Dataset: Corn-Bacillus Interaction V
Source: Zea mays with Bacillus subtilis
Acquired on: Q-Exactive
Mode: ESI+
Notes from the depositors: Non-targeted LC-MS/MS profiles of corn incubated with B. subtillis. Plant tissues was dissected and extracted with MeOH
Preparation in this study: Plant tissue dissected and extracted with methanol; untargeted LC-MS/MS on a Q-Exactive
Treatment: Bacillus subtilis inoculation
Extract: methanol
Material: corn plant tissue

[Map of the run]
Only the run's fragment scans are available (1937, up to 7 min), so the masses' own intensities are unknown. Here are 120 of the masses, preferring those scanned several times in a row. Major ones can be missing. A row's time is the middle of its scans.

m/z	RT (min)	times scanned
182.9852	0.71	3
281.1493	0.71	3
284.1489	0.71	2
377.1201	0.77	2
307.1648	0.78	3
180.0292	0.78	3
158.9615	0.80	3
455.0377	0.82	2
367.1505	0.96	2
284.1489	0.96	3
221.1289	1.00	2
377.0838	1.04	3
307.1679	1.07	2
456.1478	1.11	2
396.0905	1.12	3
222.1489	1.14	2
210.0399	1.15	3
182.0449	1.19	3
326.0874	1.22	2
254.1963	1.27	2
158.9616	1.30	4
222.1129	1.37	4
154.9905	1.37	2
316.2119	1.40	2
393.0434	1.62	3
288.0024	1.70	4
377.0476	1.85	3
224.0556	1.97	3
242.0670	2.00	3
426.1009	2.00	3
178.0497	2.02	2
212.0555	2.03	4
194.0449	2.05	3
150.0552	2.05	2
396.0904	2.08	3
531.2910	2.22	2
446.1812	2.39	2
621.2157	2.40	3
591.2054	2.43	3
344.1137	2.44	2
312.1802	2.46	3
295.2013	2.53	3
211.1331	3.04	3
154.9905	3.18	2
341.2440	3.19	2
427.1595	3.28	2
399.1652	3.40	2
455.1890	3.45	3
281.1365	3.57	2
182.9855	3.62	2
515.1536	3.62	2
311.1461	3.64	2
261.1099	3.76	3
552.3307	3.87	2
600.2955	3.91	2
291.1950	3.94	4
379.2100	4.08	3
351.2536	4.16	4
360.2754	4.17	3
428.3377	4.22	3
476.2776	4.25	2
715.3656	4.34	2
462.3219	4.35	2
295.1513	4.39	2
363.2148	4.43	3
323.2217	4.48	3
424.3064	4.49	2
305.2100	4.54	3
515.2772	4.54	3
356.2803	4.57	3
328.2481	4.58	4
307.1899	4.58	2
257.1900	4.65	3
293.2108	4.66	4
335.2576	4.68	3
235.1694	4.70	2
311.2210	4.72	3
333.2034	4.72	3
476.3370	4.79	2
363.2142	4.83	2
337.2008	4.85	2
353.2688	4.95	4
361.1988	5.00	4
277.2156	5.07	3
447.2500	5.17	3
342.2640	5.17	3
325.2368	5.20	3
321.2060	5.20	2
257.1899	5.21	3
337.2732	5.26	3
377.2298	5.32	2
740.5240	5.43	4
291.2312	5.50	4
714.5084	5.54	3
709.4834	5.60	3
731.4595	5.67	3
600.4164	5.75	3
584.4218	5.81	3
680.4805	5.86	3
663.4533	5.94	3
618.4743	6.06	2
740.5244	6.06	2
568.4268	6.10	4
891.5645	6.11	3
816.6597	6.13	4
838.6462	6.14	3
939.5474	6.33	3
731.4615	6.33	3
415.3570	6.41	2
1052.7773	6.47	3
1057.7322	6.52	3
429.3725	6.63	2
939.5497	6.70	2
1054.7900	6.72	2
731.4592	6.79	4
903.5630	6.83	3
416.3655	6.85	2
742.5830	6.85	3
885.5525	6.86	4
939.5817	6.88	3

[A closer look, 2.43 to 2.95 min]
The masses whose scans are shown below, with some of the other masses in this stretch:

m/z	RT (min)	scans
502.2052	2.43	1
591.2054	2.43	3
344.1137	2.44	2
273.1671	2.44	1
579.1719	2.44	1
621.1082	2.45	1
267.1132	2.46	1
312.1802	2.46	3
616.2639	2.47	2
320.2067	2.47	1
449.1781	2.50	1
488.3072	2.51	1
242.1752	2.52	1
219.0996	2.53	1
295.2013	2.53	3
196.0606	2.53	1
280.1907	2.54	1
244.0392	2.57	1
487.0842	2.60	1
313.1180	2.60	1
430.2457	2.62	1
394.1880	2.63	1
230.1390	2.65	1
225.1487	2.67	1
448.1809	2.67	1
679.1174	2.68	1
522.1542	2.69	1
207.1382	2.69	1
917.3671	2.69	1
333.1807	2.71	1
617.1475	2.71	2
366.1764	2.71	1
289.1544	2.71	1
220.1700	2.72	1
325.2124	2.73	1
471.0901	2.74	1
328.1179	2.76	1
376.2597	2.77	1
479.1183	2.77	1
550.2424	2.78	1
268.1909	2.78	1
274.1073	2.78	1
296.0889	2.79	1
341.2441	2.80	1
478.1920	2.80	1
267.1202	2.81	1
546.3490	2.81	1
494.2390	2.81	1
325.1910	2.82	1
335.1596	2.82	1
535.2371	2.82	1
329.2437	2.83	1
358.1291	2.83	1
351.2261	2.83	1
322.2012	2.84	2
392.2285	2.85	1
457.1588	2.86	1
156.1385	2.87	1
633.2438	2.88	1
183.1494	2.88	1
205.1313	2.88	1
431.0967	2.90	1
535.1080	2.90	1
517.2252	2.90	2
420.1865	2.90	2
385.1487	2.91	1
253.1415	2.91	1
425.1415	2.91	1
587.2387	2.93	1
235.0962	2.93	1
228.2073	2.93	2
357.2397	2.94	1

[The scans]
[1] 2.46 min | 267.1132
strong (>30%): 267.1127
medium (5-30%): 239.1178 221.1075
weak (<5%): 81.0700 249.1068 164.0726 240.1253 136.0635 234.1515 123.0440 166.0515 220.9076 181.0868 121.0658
C16H15N2O2+; most likely C16H14N2O2 as [M+H]+. No structure assigned. (p = 0.73).
Peaks: m/z 267.1127 precursor; m/z 239.1178 C15H15N2O+ loss of CO; m/z 221.1075 C15H13N2+ loss of CH2O2; m/z 136.0635 C7H8N2O+•; m/z 123.0440 C7H7O2+ loss of C9H8N2; m/z 121.0658 C8H9O+ loss of C8H6N2O; m/z 81.0700 C6H9+ loss of C10H6N2O2

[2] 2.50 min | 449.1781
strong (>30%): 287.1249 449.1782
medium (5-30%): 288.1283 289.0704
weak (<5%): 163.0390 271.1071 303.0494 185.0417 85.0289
C21H30NaO9+; most likely C21H30O9 as [M+Na]+. No structure assigned. (p = 0.91).
Peaks: m/z 449.1782 precursor; m/z 289.0704 C13H14NaO6+ loss of C8H16O3; m/z 287.1249 C15H20NaO4+ loss of C6H10O5; m/z 163.0390 C9H7O3+

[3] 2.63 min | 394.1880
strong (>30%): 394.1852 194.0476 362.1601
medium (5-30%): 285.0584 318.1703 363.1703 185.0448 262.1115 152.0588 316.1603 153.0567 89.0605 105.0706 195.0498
Neutral losses: CH4O to 362.1601. By mass alone: 105.0706 C8H9+, 89.0605 C4H9O2+.

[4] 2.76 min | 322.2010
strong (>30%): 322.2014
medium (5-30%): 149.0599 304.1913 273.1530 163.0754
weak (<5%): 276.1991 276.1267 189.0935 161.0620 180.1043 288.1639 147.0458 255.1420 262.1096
The ion is C18H28NO4+. A better scan would help confirm this. (p = 0.95).
Peaks: m/z 322.2014 precursor; m/z 304.1913 C18H26NO3+ loss of H2O; m/z 163.0754 C10H11O2+ loss of C8H17NO2; m/z 149.0599 C9H9O2+ loss of C9H19NO2

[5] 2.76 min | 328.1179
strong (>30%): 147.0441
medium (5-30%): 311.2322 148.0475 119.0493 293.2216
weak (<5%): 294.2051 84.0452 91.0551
The ion is C18H18NO5+. (p = 1.00).
Peaks: m/z 147.0441 C9H7O2+ loss of C9H11NO3; m/z 119.0493 C8H7O+

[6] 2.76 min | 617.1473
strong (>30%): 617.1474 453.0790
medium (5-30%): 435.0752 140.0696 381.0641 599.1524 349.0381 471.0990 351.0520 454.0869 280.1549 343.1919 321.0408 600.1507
[M+Na]+ of C27H30O15; probably 2''-O-rhamnosylisoorietin, CC1OC(OC2C(c3c(O)cc4oc(-c5ccc(O)c(O)c5)cc(=O)c4c3O)OC(CO)C(O)C2O)C(O)C(O)C1O or a near isomer. (p = 0.85).
Chance of each structure for C27H30O15 [M+Na]+: 2''-O-rhamnosylisoorietin, CC1OC(OC2C(c3c(O)cc4oc(-c5ccc(O)c(O)c5)cc(=O)c4c3O)OC(CO)C(O)C2O)C(O)C(O)C1O: 0.34; Orientin 2''-O-rhamnoside, CC1OC(OC2C(c3c(O)cc(O)c4c(=O)cc(-c5ccc(O)c(O)c5)oc34)OC(CO)C(O)C2O)C(O)C(O)C1O: 0.07; CC1OC(OC2C(c3c(O)cc(O)c4c(=O)c(O)c(-c5ccc(O)cc5)oc34)OC(CO)C(O)C2O)C(O)C(O)C1O: 0.05; none of these: 0.54
Peaks: m/z 617.1474 precursor; m/z 454.0869 C21H19NaO10+•; m/z 453.0790 C21H18NaO10+ loss of C6H12O5; m/z 343.1919 C21H27O4+

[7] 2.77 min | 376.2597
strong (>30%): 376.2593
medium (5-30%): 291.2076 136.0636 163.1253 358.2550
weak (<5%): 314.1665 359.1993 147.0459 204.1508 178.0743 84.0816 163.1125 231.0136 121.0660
By mass alone: 163.1125 C11H15O+, 121.0660 C8H9O+, 84.0816 C5H10N+.

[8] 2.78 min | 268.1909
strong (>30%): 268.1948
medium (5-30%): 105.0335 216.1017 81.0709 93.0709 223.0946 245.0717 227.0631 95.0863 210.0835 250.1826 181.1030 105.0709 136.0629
By mass alone: 105.0709 C8H9+, 95.0863 C7H11+, 93.0709 C7H9+, 81.0709 C6H9+.

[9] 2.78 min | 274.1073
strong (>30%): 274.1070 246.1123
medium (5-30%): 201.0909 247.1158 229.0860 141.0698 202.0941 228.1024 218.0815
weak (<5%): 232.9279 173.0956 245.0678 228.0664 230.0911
The ion is C15H16NO4+. (p = 1.00).
Peaks: m/z 274.1070 precursor; m/z 246.1123 C14H16NO3+ loss of CO; m/z 229.0860 C14H13O3+ loss of CH3NO; m/z 228.1024 C14H14NO2+ loss of CH2O2; m/z 218.0815 C12H12NO3+ loss of C3H4O; m/z 201.0909 C13H13O2+ loss of C2H3NO2; m/z 173.0956 C12H13O+ loss of C3H3NO3; m/z 141.0698 C11H9+ loss of C4H7NO4

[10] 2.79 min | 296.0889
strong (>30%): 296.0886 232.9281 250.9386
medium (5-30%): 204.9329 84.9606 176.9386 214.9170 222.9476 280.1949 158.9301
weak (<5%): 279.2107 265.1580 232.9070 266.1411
The ion is C15H15NNaO4+. This ion alone may not settle the call. Some main peaks are unassigned, so the spectrum may be mixed.

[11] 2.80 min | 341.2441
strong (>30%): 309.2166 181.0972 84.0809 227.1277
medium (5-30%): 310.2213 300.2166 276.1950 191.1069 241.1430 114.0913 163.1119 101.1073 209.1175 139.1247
Neutral losses: CH4O to 309.2166. By mass alone: 101.1073 C5H13N2+, 84.0809 C5H10N+. Formula candidates: C18H33N2O4+ 0.31.

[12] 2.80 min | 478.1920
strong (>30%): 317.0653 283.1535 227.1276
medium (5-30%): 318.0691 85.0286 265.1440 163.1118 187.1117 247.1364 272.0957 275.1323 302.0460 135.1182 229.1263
By mass alone: 85.0286 C4H5O2+.

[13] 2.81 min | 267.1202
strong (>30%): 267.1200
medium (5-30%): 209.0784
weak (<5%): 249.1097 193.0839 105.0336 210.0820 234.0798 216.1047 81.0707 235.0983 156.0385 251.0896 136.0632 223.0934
Tentative composition C12H20NaO5+. (p = 0.89).
Peaks: m/z 267.1200 precursor; m/z 251.0896 C11H16NaO5+ loss of CH4; m/z 249.1097 C12H18NaO4+ loss of H2O; m/z 209.0784 C9H14NaO4+ loss of C3H6O; m/z 193.0839 C9H14NaO3+ loss of C3H6O2; m/z 105.0336 C7H5O+; m/z 81.0707 C6H9+ loss of C6H11NaO5

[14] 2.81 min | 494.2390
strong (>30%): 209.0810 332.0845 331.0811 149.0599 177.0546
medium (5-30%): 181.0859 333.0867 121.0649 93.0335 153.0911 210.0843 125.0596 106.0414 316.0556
C25H36NO9+; most likely C25H32O9 as [M+NH4]+. No structure assigned. A better scan would help confirm this. (p = 0.91).
Chance of each structure for C25H32O9 [M+NH4]+: COc1cc(C(OC(C)=O)C(C)Oc2c(OC)cc(C=CCO)cc2OC)cc(OC)c1OC: 0.11; none of these: 0.89
Peaks: m/z 209.0810 C11H13O4+; m/z 181.0859 C10H13O3+; m/z 177.0546 C10H9O3+; m/z 153.0911 C9H13O2+; m/z 149.0599 C9H9O2+; m/z 125.0596 C7H9O2+; m/z 121.0649 C8H9O+; m/z 93.0335 C6H5O+

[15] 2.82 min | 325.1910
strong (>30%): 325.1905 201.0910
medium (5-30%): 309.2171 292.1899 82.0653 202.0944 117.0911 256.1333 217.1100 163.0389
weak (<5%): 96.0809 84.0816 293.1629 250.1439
By mass alone: 96.0809 C6H10N+, 84.0816 C5H10N+, 82.0653 C5H8N+.

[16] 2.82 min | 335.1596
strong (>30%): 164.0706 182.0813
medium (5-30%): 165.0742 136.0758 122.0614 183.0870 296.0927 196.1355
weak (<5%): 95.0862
The ion is C17H23N2O5+. (p = 0.97).
Chance of each structure for C17H22N2O5 [M+H]+: CC(=O)c1c(C)[nH]c(C(=O)N2CC3COCCC3(C(=O)O)C2)c1C: 0.34; none of these: 0.66
Peaks: m/z 182.0813 C9H12NO3+ loss of C8H11NO2; m/z 164.0706 C9H10NO2+ loss of C8H13NO3; m/z 136.0758 C8H10NO+ loss of C9H13NO4

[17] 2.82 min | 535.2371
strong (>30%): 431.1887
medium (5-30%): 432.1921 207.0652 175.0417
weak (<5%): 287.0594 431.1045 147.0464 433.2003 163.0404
Tentative composition C22H40NaO13+. This ion alone may not settle the call. (p = 0.56).
Peaks: m/z 207.0652 C11H11O4+

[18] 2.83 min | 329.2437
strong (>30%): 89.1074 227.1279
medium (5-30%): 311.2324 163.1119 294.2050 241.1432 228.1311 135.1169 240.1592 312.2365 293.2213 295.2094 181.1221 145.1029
C17H33N2O4+; most likely C17H32N2O4 as [M+H]+. No structure assigned. (p = 0.74).
Peaks: m/z 311.2324 C17H31N2O3+ loss of H2O; m/z 294.2050 C17H28NO3+ loss of H2O + NH3; m/z 293.2213 C17H29N2O2+ loss of 2 H2O; m/z 241.1432 C13H21O4+ loss of C4H12N2; m/z 240.1592 C13H22NO3+ loss of C4H11NO; m/z 227.1279 C12H19O4+ loss of C5H14N2; m/z 181.1221 C11H17O2+ loss of C6H16N2O2; m/z 163.1119 C11H15O+; m/z 135.1169 C10H15+ loss of C7H18N2O4; m/z 89.1074 C4H13N2+

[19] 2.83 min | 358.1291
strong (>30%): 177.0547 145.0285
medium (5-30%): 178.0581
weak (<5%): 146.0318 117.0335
Tentative composition C19H20NO6+. (p = 0.83).
Peaks: m/z 177.0547 C10H9O3+ loss of C9H11NO3; m/z 145.0285 C9H5O2+

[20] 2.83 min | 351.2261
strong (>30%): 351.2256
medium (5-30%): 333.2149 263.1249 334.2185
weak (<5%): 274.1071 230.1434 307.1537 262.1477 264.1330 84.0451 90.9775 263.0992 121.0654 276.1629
Elutes with scan 18, and together they fit one molecule, C17H32N2O4, as [M+H]+ there and [M+Na]+ here. That would make the ion C17H32N2NaO4+.
Peaks: m/z 351.2256 precursor; m/z 333.2149 C17H30N2NaO3+ loss of H2O; m/z 263.1249 C13H20NaO4+ loss of C4H12N2; m/z 121.0654 C8H9O+; m/z 84.0451 C4H6NO+

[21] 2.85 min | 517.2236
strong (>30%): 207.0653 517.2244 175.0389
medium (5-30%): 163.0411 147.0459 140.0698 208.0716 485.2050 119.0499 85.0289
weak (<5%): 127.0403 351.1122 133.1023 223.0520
C22H38NaO12+; most likely C22H38O12 as [M+Na]+. No structure assigned. A better scan would help confirm this. (p = 0.76).
Peaks: m/z 517.2244 precursor; m/z 207.0653 C11H11O4+; m/z 175.0389 C10H7O3+; m/z 119.0499 C8H7O+; m/z 85.0289 C4H5O2+

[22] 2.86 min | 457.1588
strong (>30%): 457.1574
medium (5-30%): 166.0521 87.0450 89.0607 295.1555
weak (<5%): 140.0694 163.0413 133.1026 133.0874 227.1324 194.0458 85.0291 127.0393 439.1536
C21H26N2NaO8+; most likely C21H26N2O8 as [M+Na]+. No structure assigned. (p = 0.78). Likely class: Benzene and substituted derivatives. This ion alone may not settle the call.
Peaks: m/z 457.1574 precursor; m/z 295.1555 C16H23O5+ loss of C5H3N2NaO3; m/z 194.0458 C9H8NO4+; m/z 166.0521 C11H6N2+•; m/z 127.0393 C6H7O3+; m/z 89.0607 C4H9O2+; m/z 87.0450 C4H7O2+; m/z 85.0291 C4H5O2+

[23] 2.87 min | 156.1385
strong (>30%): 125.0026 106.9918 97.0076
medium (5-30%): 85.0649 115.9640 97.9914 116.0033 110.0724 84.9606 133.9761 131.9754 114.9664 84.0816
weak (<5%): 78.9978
Tentative composition C9H18NO+. May be an in-source fragment. Some main peaks are unassigned, so the spectrum may be mixed.

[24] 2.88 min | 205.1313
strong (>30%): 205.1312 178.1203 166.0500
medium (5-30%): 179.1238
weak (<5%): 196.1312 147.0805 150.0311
Tentative composition C10H18N2NaO+. (p = 0.64).
Peaks: m/z 205.1312 precursor; m/z 178.1203 C9H17NNaO+ loss of HCN

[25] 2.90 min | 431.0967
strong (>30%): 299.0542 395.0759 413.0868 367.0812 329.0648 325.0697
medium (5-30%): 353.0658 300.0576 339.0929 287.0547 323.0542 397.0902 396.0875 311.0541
C21H19O10+; most likely C21H18O10 as [M+H]+. No structure assigned. (p = 0.88).
Chance of each structure for C21H18O10 [M+H]+: Derhamnosylmaysin, CC1OC(c2c(O)cc3oc(-c4ccc(O)c(O)c4)cc(=O)c3c2O)C(O)C(O)C1=O: 0.12; none of these: 0.88
Peaks: m/z 413.0868 C21H17O9+ loss of H2O; m/z 395.0759 C21H15O8+ loss of 2 H2O; m/z 367.0812 C20H15O7+ loss of CH2O2 + H2O; m/z 353.0658 C19H13O7+ loss of C2H6O3; m/z 329.0648 C17H13O7+ loss of C4H6O3; m/z 325.0697 C18H13O6+ loss of C3H6O4; m/z 323.0542 C18H11O6+ loss of C3H8O4; m/z 311.0541 C17H11O6+ loss of C4H8O4; m/z 299.0542 C16H11O6+ loss of C5H8O4; m/z 287.0547 C15H11O6+ loss of C6H8O4

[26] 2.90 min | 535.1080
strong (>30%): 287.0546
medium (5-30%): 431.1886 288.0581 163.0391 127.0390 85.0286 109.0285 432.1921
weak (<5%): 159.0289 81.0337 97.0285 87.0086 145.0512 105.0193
Tentatively UNII-Y21Y84KXUM, O=C(O)CC(=O)OCC1OC(Oc2c(-c3ccc(O)cc3)oc3cc(O)cc(O)c3c2=O)C(O)C(O)C1O or a related isomer (C24H22O14, [M+H]+). (p = 0.66).
Peaks: m/z 287.0546 C15H11O6+; m/z 163.0391 C9H7O3+; m/z 159.0289 C6H7O5+; m/z 127.0390 C6H7O3+; m/z 109.0285 C6H5O2+; m/z 97.0285 C5H5O2+; m/z 85.0286 C4H5O2+; m/z 81.0337 C5H5O+

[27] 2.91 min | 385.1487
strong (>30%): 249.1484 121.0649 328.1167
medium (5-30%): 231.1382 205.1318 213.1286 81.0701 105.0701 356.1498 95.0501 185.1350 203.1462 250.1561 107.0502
By mass alone: 107.0502 C7H7O+, 105.0701 C8H9+, 95.0501 C6H7O+, 81.0701 C6H9+.

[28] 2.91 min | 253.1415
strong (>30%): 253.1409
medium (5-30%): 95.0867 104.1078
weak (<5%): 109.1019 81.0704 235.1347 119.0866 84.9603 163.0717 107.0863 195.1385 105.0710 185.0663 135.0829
Tentative composition C12H22NaO4+. A better scan would help confirm this. (p = 0.83).
Chance of each structure for C12H22O4 [M+Na]+: Dodecanedioic acid, O=C(O)CCCCCCCCCCC(=O)O: 0.19; none of these: 0.81
Peaks: m/z 253.1409 precursor; m/z 195.1385 C12H19O2+; m/z 163.0717 C8H12NaO2+ loss of C4H10O2; m/z 119.0866 C9H11+; m/z 109.1019 C8H13+ loss of C4H9NaO4; m/z 107.0863 C8H11+; m/z 105.0710 C8H9+; m/z 95.0867 C7H11+ loss of C5H11NaO4; m/z 81.0704 C6H9+ loss of C6H13NaO4

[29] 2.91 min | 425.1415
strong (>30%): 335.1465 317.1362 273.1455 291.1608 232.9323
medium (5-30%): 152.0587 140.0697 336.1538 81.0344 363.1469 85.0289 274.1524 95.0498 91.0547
By mass alone: 95.0498 C6H7O+, 91.0547 C7H7+, 85.0289 C4H5O2+, 81.0344 C5H5O+. Formula candidates: C16H29N2O7S2+ 0.24.

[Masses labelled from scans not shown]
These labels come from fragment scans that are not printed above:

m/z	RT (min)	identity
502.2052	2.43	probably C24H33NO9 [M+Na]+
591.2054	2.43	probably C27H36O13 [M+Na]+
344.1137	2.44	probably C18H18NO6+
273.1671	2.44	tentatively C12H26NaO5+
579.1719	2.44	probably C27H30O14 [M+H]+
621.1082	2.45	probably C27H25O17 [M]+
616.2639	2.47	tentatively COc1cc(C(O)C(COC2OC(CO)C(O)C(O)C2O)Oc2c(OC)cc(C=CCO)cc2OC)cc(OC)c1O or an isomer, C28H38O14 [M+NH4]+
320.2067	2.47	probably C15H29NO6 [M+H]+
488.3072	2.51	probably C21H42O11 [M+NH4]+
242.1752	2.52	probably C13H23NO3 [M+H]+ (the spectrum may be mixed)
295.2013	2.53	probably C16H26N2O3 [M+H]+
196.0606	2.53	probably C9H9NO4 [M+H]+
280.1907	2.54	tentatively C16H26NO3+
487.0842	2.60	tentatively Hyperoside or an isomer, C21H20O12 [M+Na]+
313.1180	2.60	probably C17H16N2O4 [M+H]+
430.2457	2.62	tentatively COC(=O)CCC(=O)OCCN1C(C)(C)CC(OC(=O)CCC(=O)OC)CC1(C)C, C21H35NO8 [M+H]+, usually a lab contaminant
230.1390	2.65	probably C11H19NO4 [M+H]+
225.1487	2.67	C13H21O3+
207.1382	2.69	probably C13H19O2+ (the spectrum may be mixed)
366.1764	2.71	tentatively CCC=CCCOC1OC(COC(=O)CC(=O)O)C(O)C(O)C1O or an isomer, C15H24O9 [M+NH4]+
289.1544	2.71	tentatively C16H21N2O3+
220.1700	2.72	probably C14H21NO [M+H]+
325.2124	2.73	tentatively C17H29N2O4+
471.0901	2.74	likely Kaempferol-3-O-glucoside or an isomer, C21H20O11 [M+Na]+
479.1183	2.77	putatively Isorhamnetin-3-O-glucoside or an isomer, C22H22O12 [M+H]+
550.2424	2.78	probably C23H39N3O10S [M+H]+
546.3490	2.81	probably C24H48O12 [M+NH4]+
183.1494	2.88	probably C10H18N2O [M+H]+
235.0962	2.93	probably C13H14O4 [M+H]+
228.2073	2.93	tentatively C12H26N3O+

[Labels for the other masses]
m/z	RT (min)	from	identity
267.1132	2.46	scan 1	probably C16H14N2O2 [M+H]+
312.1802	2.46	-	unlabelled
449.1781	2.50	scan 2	probably C21H30O9 [M+Na]+
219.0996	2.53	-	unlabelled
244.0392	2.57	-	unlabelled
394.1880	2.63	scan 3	unlabelled
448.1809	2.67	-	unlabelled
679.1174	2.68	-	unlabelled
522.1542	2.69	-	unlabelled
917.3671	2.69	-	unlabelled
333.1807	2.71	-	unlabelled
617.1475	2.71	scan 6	likely 2''-O-rhamnosylisoorietin or an isomer, C27H30O15 [M+Na]+
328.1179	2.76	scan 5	C18H18NO5+
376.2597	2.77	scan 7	unlabelled
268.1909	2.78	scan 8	unlabelled
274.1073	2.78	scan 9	C15H16NO4+
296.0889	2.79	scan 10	probably C15H15NNaO4+ (the spectrum may be mixed)
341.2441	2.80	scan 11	unlabelled
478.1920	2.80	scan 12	unlabelled
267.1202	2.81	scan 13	tentatively C12H20NaO5+
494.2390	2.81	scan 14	probably C25H32O9 [M+NH4]+
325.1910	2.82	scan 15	unlabelled
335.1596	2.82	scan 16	C17H23N2O5+
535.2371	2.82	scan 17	tentatively C22H40NaO13+
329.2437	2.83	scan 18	probably C17H32N2O4 [M+H]+
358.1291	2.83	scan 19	tentatively C19H20NO6+
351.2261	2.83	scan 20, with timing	probably [M+Na]+ of the molecule that gives 329.2437 (C17H32N2O4)
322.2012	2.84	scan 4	probably C18H28NO4+
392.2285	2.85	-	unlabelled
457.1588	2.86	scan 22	probably C21H26N2O8 [M+Na]+
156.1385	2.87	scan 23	tentatively C9H18NO+ (the spectrum may be mixed)
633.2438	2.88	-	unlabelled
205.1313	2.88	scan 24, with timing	probably [M+Na]+ of the molecule that gives 183.1494 (C10H18N2O)
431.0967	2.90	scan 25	probably C21H18O10 [M+H]+
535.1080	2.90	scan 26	tentatively UNII-Y21Y84KXUM or an isomer, C24H22O14 [M+H]+
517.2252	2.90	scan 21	probably C22H38O12 [M+Na]+
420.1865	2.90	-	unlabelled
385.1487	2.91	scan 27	unlabelled
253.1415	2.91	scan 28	tentatively C12H22NaO4+
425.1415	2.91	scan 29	unlabelled
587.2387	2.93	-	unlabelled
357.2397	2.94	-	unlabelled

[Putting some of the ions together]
- At 2.83 min, 2 masses probably come from one molecule, C17H32N2O4: 329.2437 [M+H]+ and 351.2261 [M+Na]+.
- At 2.88 min, 2 masses probably come from one molecule, C10H18N2O: 183.1494 [M+H]+ and 205.1313 [M+Na]+.